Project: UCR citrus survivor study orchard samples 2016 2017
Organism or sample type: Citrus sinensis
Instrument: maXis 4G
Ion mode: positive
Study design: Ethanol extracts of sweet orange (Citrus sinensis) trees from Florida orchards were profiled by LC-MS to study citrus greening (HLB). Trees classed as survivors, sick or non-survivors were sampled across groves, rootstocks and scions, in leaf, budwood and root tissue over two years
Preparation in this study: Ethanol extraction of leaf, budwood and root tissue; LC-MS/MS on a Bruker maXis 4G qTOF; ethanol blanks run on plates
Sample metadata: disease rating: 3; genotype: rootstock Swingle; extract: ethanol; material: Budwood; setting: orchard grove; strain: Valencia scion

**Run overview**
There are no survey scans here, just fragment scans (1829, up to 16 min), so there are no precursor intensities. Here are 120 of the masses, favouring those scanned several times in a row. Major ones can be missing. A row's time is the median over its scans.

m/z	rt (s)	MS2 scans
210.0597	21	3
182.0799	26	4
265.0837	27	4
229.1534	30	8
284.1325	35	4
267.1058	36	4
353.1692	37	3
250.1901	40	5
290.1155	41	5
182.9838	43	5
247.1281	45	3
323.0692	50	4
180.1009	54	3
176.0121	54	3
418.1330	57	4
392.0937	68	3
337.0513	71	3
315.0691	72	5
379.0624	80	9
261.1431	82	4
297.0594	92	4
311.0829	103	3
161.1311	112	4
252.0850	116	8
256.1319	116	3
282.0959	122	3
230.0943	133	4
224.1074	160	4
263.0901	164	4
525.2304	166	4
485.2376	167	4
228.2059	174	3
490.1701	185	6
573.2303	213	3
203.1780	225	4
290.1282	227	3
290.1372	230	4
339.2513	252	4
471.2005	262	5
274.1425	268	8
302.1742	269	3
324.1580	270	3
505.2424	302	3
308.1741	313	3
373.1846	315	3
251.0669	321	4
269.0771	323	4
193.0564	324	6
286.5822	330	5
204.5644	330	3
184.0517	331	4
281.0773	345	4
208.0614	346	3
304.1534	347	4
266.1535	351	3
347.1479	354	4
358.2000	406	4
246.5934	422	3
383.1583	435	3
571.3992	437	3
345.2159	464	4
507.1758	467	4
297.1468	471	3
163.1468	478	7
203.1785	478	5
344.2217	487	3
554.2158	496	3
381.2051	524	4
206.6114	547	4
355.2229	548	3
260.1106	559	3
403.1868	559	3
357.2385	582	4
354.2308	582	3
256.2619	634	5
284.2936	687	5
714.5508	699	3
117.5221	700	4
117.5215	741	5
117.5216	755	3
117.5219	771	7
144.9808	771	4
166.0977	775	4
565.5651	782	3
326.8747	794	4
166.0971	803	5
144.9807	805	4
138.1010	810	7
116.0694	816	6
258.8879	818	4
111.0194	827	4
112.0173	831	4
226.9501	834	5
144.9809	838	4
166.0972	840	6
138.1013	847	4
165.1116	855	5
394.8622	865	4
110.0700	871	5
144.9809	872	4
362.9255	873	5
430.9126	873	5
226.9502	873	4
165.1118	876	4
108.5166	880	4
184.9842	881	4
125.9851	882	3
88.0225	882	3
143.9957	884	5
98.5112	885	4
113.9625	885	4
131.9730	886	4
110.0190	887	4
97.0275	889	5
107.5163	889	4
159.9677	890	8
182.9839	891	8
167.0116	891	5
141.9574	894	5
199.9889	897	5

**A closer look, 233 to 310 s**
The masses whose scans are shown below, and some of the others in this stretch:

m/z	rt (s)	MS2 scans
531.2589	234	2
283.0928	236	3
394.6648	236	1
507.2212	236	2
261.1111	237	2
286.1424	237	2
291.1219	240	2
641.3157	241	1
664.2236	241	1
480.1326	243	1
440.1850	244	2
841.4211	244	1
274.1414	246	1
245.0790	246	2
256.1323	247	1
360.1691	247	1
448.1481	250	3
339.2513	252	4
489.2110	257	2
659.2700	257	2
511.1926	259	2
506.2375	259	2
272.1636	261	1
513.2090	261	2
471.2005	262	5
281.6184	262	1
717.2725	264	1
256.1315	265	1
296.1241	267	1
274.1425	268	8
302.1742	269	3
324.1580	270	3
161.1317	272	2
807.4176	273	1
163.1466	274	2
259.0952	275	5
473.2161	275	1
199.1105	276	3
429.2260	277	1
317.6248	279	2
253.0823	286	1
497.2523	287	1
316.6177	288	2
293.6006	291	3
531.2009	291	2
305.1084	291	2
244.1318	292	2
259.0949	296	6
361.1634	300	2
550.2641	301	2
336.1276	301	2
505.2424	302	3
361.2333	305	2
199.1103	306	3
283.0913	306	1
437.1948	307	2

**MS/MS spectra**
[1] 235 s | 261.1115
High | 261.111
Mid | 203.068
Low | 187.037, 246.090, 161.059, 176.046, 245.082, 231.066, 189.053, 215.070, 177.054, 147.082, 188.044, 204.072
Ion formula C15H17O4+; adduct and structure open. Confidence 1.00.
Peaks:
m/z 161.059 C10H9O2+ loss of C5H8O2
m/z 177.054 C10H9O3+ loss of C5H8O
m/z 187.037 C11H7O3+ loss of C4H10O
m/z 189.053 C11H9O3+ loss of C4H8O
m/z 203.068 C12H11O3+ loss of C3H6O
m/z 215.070 C13H11O3+ loss of C2H6O
m/z 261.111 C15H17O4+ (precursor)

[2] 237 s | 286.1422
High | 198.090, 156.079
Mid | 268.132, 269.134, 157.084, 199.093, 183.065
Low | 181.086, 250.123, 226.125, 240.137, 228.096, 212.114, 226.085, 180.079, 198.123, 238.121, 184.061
Likely formula C17H19NO3 ([M+H]+, ion C17H20NO3+). Confidence 0.78.
Peaks:
m/z 156.079 C11H10N+ loss of C6H10O3
m/z 180.079 C13H10N+ loss of C4H10O3
m/z 181.086 C10H13O3+ loss of C7H7N
m/z 198.090 C13H12NO+ loss of C4H8O2
m/z 226.085 C14H12NO2+ loss of C3H8O
m/z 238.121 C16H16NO+ loss of CH4O2
m/z 240.137 C16H18NO+ loss of CH2O2
m/z 250.123 C17H16NO+ loss of 2 H2O
m/z 268.132 C17H18NO2+ loss of H2O

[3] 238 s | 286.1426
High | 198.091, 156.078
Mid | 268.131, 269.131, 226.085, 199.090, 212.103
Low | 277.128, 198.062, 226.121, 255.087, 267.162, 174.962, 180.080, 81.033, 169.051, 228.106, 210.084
Likely formula C17H19NO3 ([M+H]+, ion C17H20NO3+). Confidence 0.76.
Peaks:
m/z 81.033 C5H5O+
m/z 156.078 C11H10N+ loss of C6H10O3
m/z 180.080 C13H10N+ loss of C4H10O3
m/z 198.091 C13H12NO+ loss of C4H8O2
m/z 226.085 C14H12NO2+ loss of C3H8O
m/z 226.121 C15H16NO+ loss of C2H4O2
m/z 268.131 C17H18NO2+ loss of H2O

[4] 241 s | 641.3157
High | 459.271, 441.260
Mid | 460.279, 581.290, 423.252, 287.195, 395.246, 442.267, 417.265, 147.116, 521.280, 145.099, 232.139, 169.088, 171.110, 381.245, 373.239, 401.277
Losses from the precursor: C2H4O2 to 581.290. By mass alone: 147.116 C11H15+.

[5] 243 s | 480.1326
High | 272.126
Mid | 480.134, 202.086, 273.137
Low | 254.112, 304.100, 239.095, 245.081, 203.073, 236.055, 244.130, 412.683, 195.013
Formula candidates: C22H26NO9S+, score 0.20.

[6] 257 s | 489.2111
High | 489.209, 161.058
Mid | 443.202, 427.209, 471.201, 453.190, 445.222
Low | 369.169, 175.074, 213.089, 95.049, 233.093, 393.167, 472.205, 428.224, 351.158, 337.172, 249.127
Likely formula C26H32O9 ([M+H]+, ion C26H33O9+). Confidence 0.98.
Peaks:
m/z 95.049 C6H7O+
m/z 161.058 C10H9O2+
m/z 175.074 C11H11O2+
m/z 213.089 C14H13O2+
m/z 233.093 C17H13O+
m/z 249.127 C18H17O+
m/z 351.158 C22H23O4+ loss of C4H10O5
m/z 369.169 C22H25O5+ loss of C4H8O4
m/z 393.167 C24H25O5+
m/z 427.209 C25H31O6+ loss of CH2O3
m/z 443.202 C25H31O7+ loss of CH2O2
m/z 445.222 C25H33O7+ loss of CO2
m/z 453.190 C26H29O7+ loss of 2 H2O
m/z 471.201 C26H31O8+ loss of H2O
m/z 489.209 C26H33O9+ (precursor)

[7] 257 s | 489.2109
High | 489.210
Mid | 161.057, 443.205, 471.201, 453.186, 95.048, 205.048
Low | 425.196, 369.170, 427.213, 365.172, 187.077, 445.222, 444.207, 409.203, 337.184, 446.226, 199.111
Likely formula C26H32O9 ([M+H]+, ion C26H33O9+). Confidence 0.96.
Peaks:
m/z 95.048 C6H7O+
m/z 161.057 C10H9O2+
m/z 199.111 C14H15O+
m/z 205.048 C11H9O4+
m/z 365.172 C23H25O4+ loss of C3H8O5
m/z 369.170 C22H25O5+ loss of C4H8O4
m/z 425.196 C25H29O6+ loss of CH2O2 + H2O
m/z 443.205 C25H31O7+ loss of CH2O2
m/z 445.222 C25H33O7+ loss of CO2
m/z 453.186 C26H29O7+ loss of 2 H2O
m/z 471.201 C26H31O8+ loss of H2O
m/z 489.210 C26H33O9+ (precursor)

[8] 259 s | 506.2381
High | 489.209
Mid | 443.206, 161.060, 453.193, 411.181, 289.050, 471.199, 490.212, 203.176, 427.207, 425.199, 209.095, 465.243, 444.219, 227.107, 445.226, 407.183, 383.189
Appears at about the same time as scan 6, and the two masses fit one molecule, C26H32O9, as [M+H]+ there and [M+NH4]+ here. The ion is then C26H36NO9+.
Peaks:
m/z 161.060 C10H9O2+
m/z 203.176 C15H23+
m/z 209.095 C15H13O+
m/z 407.183 C25H27O5+
m/z 411.181 C24H27O6+
m/z 427.207 C25H31O6+ loss of CH5NO3
m/z 443.206 C25H31O7+ loss of CH5NO2
m/z 471.199 C26H31O8+ loss of H2O + NH3
m/z 489.209 C26H33O9+ loss of NH3

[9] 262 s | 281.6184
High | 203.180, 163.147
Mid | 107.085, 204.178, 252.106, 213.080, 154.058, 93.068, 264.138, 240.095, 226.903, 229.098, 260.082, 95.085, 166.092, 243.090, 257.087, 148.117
Not annotated.

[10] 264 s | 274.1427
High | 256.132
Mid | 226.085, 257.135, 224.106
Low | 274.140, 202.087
Likely formula C16H19NO3 ([M+H]+, ion C16H20NO3+). Confidence 1.00.
Structure candidates for C16H19NO3 [M+H]+, most likely first:
COc1c(C=CC(C)(C)O)c(=O)n(C)c2ccccc12 (0.45)
none of these (0.55)
Peaks:
m/z 224.106 C15H14NO+
m/z 226.085 C14H12NO2+
m/z 256.132 C16H18NO2+ loss of H2O
m/z 274.140 C16H20NO3+ (precursor)

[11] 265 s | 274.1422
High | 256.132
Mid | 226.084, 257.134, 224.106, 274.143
Likely formula C16H19NO3 ([M+H]+, ion C16H20NO3+). Confidence 1.00.
Structure candidates for C16H19NO3 [M+H]+, most likely first:
COc1c(C=CC(C)(C)O)c(=O)n(C)c2ccccc12 (0.45)
none of these (0.55)
Peaks:
m/z 224.106 C15H14NO+
m/z 226.084 C14H12NO2+
m/z 256.132 C16H18NO2+ loss of H2O
m/z 274.143 C16H20NO3+ (precursor)

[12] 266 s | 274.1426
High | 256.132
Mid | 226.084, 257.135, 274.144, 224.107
Likely formula C16H19NO3 ([M+H]+, ion C16H20NO3+). Confidence 0.99.
Structure candidates for C16H19NO3 [M+H]+, most likely first:
COc1c(C=CC(C)(C)O)c(=O)n(C)c2ccccc12 (0.45)
none of these (0.55)
Peaks:
m/z 224.107 C15H14NO+
m/z 226.084 C14H12NO2+
m/z 256.132 C16H18NO2+ loss of H2O
m/z 274.144 C16H20NO3+ (precursor)

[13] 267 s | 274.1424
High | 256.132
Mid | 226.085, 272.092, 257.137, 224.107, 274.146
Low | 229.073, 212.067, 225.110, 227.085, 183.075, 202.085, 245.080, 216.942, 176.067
Likely formula C16H19NO3 ([M+H]+, ion C16H20NO3+). Confidence 0.95.
Structure candidates for C16H19NO3 [M+H]+, most likely first:
COc1c(C=CC(C)(C)O)c(=O)n(C)c2ccccc12 (0.45)
none of these (0.55)
Peaks:
m/z 202.085 C12H12NO2+ loss of C4H8O
m/z 224.107 C15H14NO+
m/z 226.085 C14H12NO2+
m/z 256.132 C16H18NO2+ loss of H2O

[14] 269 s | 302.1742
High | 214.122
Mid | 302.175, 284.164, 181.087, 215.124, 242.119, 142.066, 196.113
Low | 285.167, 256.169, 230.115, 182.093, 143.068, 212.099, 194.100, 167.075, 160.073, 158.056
Likely formula C18H23NO3 ([M+H]+, ion C18H24NO3+). Confidence 0.92.
Peaks:
m/z 143.068 C7H11O3+ loss of C11H13N
m/z 160.073 C10H10NO+ loss of C8H14O2
m/z 214.122 C14H16NO+ loss of C4H8O2
m/z 230.115 C14H16NO2+ loss of C4H8O
m/z 256.169 C17H22NO+ loss of CH2O2
m/z 284.164 C18H22NO2+ loss of H2O
m/z 302.175 C18H24NO3+ (precursor)

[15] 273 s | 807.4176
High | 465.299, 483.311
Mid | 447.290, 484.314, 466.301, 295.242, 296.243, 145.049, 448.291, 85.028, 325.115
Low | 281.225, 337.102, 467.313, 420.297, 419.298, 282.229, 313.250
Tentative composition C42H63O15+. Confidence 0.54.
Peaks:
m/z 85.028 C4H5O2+
m/z 145.049 C6H9O4+
m/z 281.225 C21H29+
m/z 295.242 C22H31+
m/z 313.250 C22H33O+
m/z 337.102 C20H17O5+
m/z 419.298 C22H43O7+
m/z 467.313 C30H43O4+

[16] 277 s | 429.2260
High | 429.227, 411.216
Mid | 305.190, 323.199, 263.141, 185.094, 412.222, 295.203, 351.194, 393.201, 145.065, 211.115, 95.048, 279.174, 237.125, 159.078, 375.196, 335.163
Ion formula C25H33O6+; adduct and structure open. Confidence 0.99.
Peaks:
m/z 95.048 C6H7O+
m/z 145.065 C10H9O+
m/z 185.094 C13H13O+
m/z 211.115 C8H19O6+
m/z 237.125 C17H17O+ loss of C8H16O5
m/z 263.141 C19H19O+ loss of C6H14O5
m/z 279.174 C20H23O+ loss of C5H10O5
m/z 295.203 C21H27O+ loss of C4H6O5
m/z 305.190 C22H25O+ loss of C3H8O5
m/z 323.199 C22H27O2+ loss of C3H6O4
m/z 335.163 C22H23O3+
m/z 351.194 C23H27O3+ loss of C2H6O3
m/z 375.196 C25H27O3+ loss of 3 H2O
m/z 393.201 C25H29O4+ loss of 2 H2O
m/z 411.216 C25H31O5+ loss of H2O
m/z 429.227 C25H33O6+ (precursor)

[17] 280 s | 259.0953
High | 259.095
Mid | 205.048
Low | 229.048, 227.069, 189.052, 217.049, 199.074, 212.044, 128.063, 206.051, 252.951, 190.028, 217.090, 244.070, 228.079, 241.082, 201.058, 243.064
Ion formula C15H15O4+; adduct and structure open. Confidence 0.99.
Structure candidates for C15H14O4 [M+H]+, most likely first:
Ptaeroxylin, CC1=CCc2c(cc3oc(C)cc(=O)c3c2O)OC1 (0.10)
none of these (0.90)
Peaks:
m/z 189.052 C11H9O3+ loss of C4H6O
m/z 199.074 C13H11O2+ loss of C2H4O2
m/z 205.048 C11H9O4+ loss of C4H6
m/z 217.049 C12H9O4+ loss of C3H6
m/z 227.069 C14H11O3+ loss of CH4O
m/z 229.048 C13H9O4+ loss of C2H6
m/z 243.064 C14H11O4+ loss of CH4
m/z 259.095 C15H15O4+ (precursor)

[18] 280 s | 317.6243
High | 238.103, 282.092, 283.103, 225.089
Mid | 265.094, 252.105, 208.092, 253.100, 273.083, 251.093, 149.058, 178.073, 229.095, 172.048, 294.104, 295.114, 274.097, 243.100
Not annotated.

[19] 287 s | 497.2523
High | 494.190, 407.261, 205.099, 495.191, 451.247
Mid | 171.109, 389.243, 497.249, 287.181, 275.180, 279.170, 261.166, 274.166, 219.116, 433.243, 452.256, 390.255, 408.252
Tentative composition C29H37O7+.

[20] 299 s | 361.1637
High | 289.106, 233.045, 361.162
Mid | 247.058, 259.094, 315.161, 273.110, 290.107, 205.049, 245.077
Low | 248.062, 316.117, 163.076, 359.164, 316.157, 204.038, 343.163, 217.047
Likely formula C20H24O6 ([M+H]+, ion C20H25O6+). Confidence 0.91.
Peaks:
m/z 163.076 C10H11O2+ loss of C10H14O4
m/z 205.049 C11H9O4+ loss of C9H16O2
m/z 217.047 C12H9O4+ loss of C8H16O2
m/z 233.045 C12H9O5+ loss of C8H16O
m/z 245.077 C14H13O4+ loss of C6H12O2
m/z 247.058 C13H11O5+ loss of C7H14O
m/z 259.094 C15H15O4+ loss of C5H10O2
m/z 273.110 C16H17O4+ loss of C4H8O2
m/z 289.106 C16H17O5+ loss of C4H8O
m/z 361.162 C20H25O6+ (precursor)

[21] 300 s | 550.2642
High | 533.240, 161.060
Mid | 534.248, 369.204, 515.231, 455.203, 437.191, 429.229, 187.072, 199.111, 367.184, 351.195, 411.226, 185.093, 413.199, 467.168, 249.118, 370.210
Formula candidates: C32H37N3NaO4+, score 0.08.

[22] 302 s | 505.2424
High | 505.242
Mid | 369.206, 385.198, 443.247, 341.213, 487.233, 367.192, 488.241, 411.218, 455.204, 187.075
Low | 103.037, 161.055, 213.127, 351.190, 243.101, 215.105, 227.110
Tentative composition C27H37O9+. Confidence 0.72.
Peaks:
m/z 103.037 C4H7O3+
m/z 187.075 C12H11O2+
m/z 213.127 C15H17O+
m/z 215.105 C14H15O2+
m/z 227.110 C8H19O7+
m/z 243.101 C15H15O3+
m/z 351.190 C23H27O3+ loss of C4H10O6
m/z 367.192 C16H31O9+ loss of C11H6
m/z 369.206 C23H29O4+ loss of C4H8O5
m/z 385.198 C23H29O5+ loss of C4H8O4
m/z 411.218 C25H31O5+ loss of C2H6O4
m/z 455.204 C26H31O7+
m/z 487.233 C27H35O8+ loss of H2O
m/z 505.242 C27H37O9+ (precursor)

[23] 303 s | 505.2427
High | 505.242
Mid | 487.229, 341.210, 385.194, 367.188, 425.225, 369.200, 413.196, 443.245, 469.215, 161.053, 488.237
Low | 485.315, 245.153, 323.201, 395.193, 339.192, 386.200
Tentative composition C27H37O9+. A better scan would help confirm this. Confidence 0.82.
Peaks:
m/z 245.153 C16H21O2+
m/z 323.201 C22H27O2+ loss of C5H10O7
m/z 339.192 C22H27O3+ loss of C5H10O6
m/z 341.210 C22H29O3+ loss of C5H8O6
m/z 367.188 C23H27O4+ loss of C4H10O5
m/z 413.196 C24H29O6+ loss of C3H8O3
m/z 487.229 C27H35O8+ loss of H2O
m/z 505.242 C27H37O9+ (precursor)

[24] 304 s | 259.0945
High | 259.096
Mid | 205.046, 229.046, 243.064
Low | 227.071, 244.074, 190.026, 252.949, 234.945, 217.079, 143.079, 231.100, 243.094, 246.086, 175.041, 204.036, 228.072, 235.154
Ion formula C15H15O4+; adduct and structure open. A better scan would help confirm this.

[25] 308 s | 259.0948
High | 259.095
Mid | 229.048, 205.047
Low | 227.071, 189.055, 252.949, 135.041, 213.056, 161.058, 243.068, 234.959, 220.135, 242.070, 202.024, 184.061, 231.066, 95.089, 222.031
Ion formula C15H15O4+; adduct and structure open. A better scan would help confirm this.

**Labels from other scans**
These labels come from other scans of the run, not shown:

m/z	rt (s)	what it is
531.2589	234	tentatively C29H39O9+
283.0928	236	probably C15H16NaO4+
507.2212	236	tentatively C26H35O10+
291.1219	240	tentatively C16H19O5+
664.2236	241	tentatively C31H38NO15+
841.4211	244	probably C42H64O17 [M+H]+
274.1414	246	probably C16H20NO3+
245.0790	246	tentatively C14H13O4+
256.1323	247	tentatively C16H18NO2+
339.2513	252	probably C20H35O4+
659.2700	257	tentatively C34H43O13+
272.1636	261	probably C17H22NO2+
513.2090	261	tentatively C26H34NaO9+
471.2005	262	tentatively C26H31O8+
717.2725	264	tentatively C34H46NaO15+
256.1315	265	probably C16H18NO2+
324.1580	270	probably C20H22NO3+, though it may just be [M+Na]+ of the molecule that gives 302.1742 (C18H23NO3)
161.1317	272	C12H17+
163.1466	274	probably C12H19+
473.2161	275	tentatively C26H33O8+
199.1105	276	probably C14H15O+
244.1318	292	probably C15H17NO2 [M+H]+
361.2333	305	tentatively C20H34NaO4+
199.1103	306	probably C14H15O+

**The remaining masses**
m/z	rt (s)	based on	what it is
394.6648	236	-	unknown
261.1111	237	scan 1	C15H17O4+
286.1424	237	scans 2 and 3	probably C17H19NO3 [M+H]+
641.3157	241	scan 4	unknown
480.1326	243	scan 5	unknown
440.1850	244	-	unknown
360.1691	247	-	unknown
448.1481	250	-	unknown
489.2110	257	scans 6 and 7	probably C26H32O9 [M+H]+
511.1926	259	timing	probably [M+Na]+ of the molecule that gives 489.2110 (C26H32O9)
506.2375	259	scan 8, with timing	probably [M+NH4]+ of the molecule that gives 489.2110 (C26H32O9)
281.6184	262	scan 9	unknown
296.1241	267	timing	probably [M+Na]+ of the molecule that gives 274.1425 (C16H19NO3)
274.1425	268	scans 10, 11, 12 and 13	probably C16H19NO3 [M+H]+
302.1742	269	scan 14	probably C18H23NO3 [M+H]+
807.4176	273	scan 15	tentatively C42H63O15+
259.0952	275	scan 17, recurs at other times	C15H15O4+ (perhaps background, or a peak's tail)
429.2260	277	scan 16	C25H33O6+
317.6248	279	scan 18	unknown
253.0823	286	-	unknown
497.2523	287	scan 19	tentatively C29H37O7+
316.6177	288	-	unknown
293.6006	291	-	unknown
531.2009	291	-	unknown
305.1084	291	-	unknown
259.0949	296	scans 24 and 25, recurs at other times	probably C15H15O4+ (perhaps background, or a peak's tail)
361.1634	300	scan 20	probably C20H24O6 [M+H]+
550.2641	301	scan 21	unknown
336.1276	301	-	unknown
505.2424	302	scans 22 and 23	tentatively C27H37O9+
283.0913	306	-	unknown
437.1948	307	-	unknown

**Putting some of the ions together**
- At 257 s, 3 masses probably come from one molecule, C26H32O9: 489.2110 [M+H]+, 511.1926 [M+Na]+ and 506.2375 [M+NH4]+.
- At 268 s, 2 masses probably come from one molecule, C16H19NO3: 274.1425 [M+H]+ and 296.1241 [M+Na]+.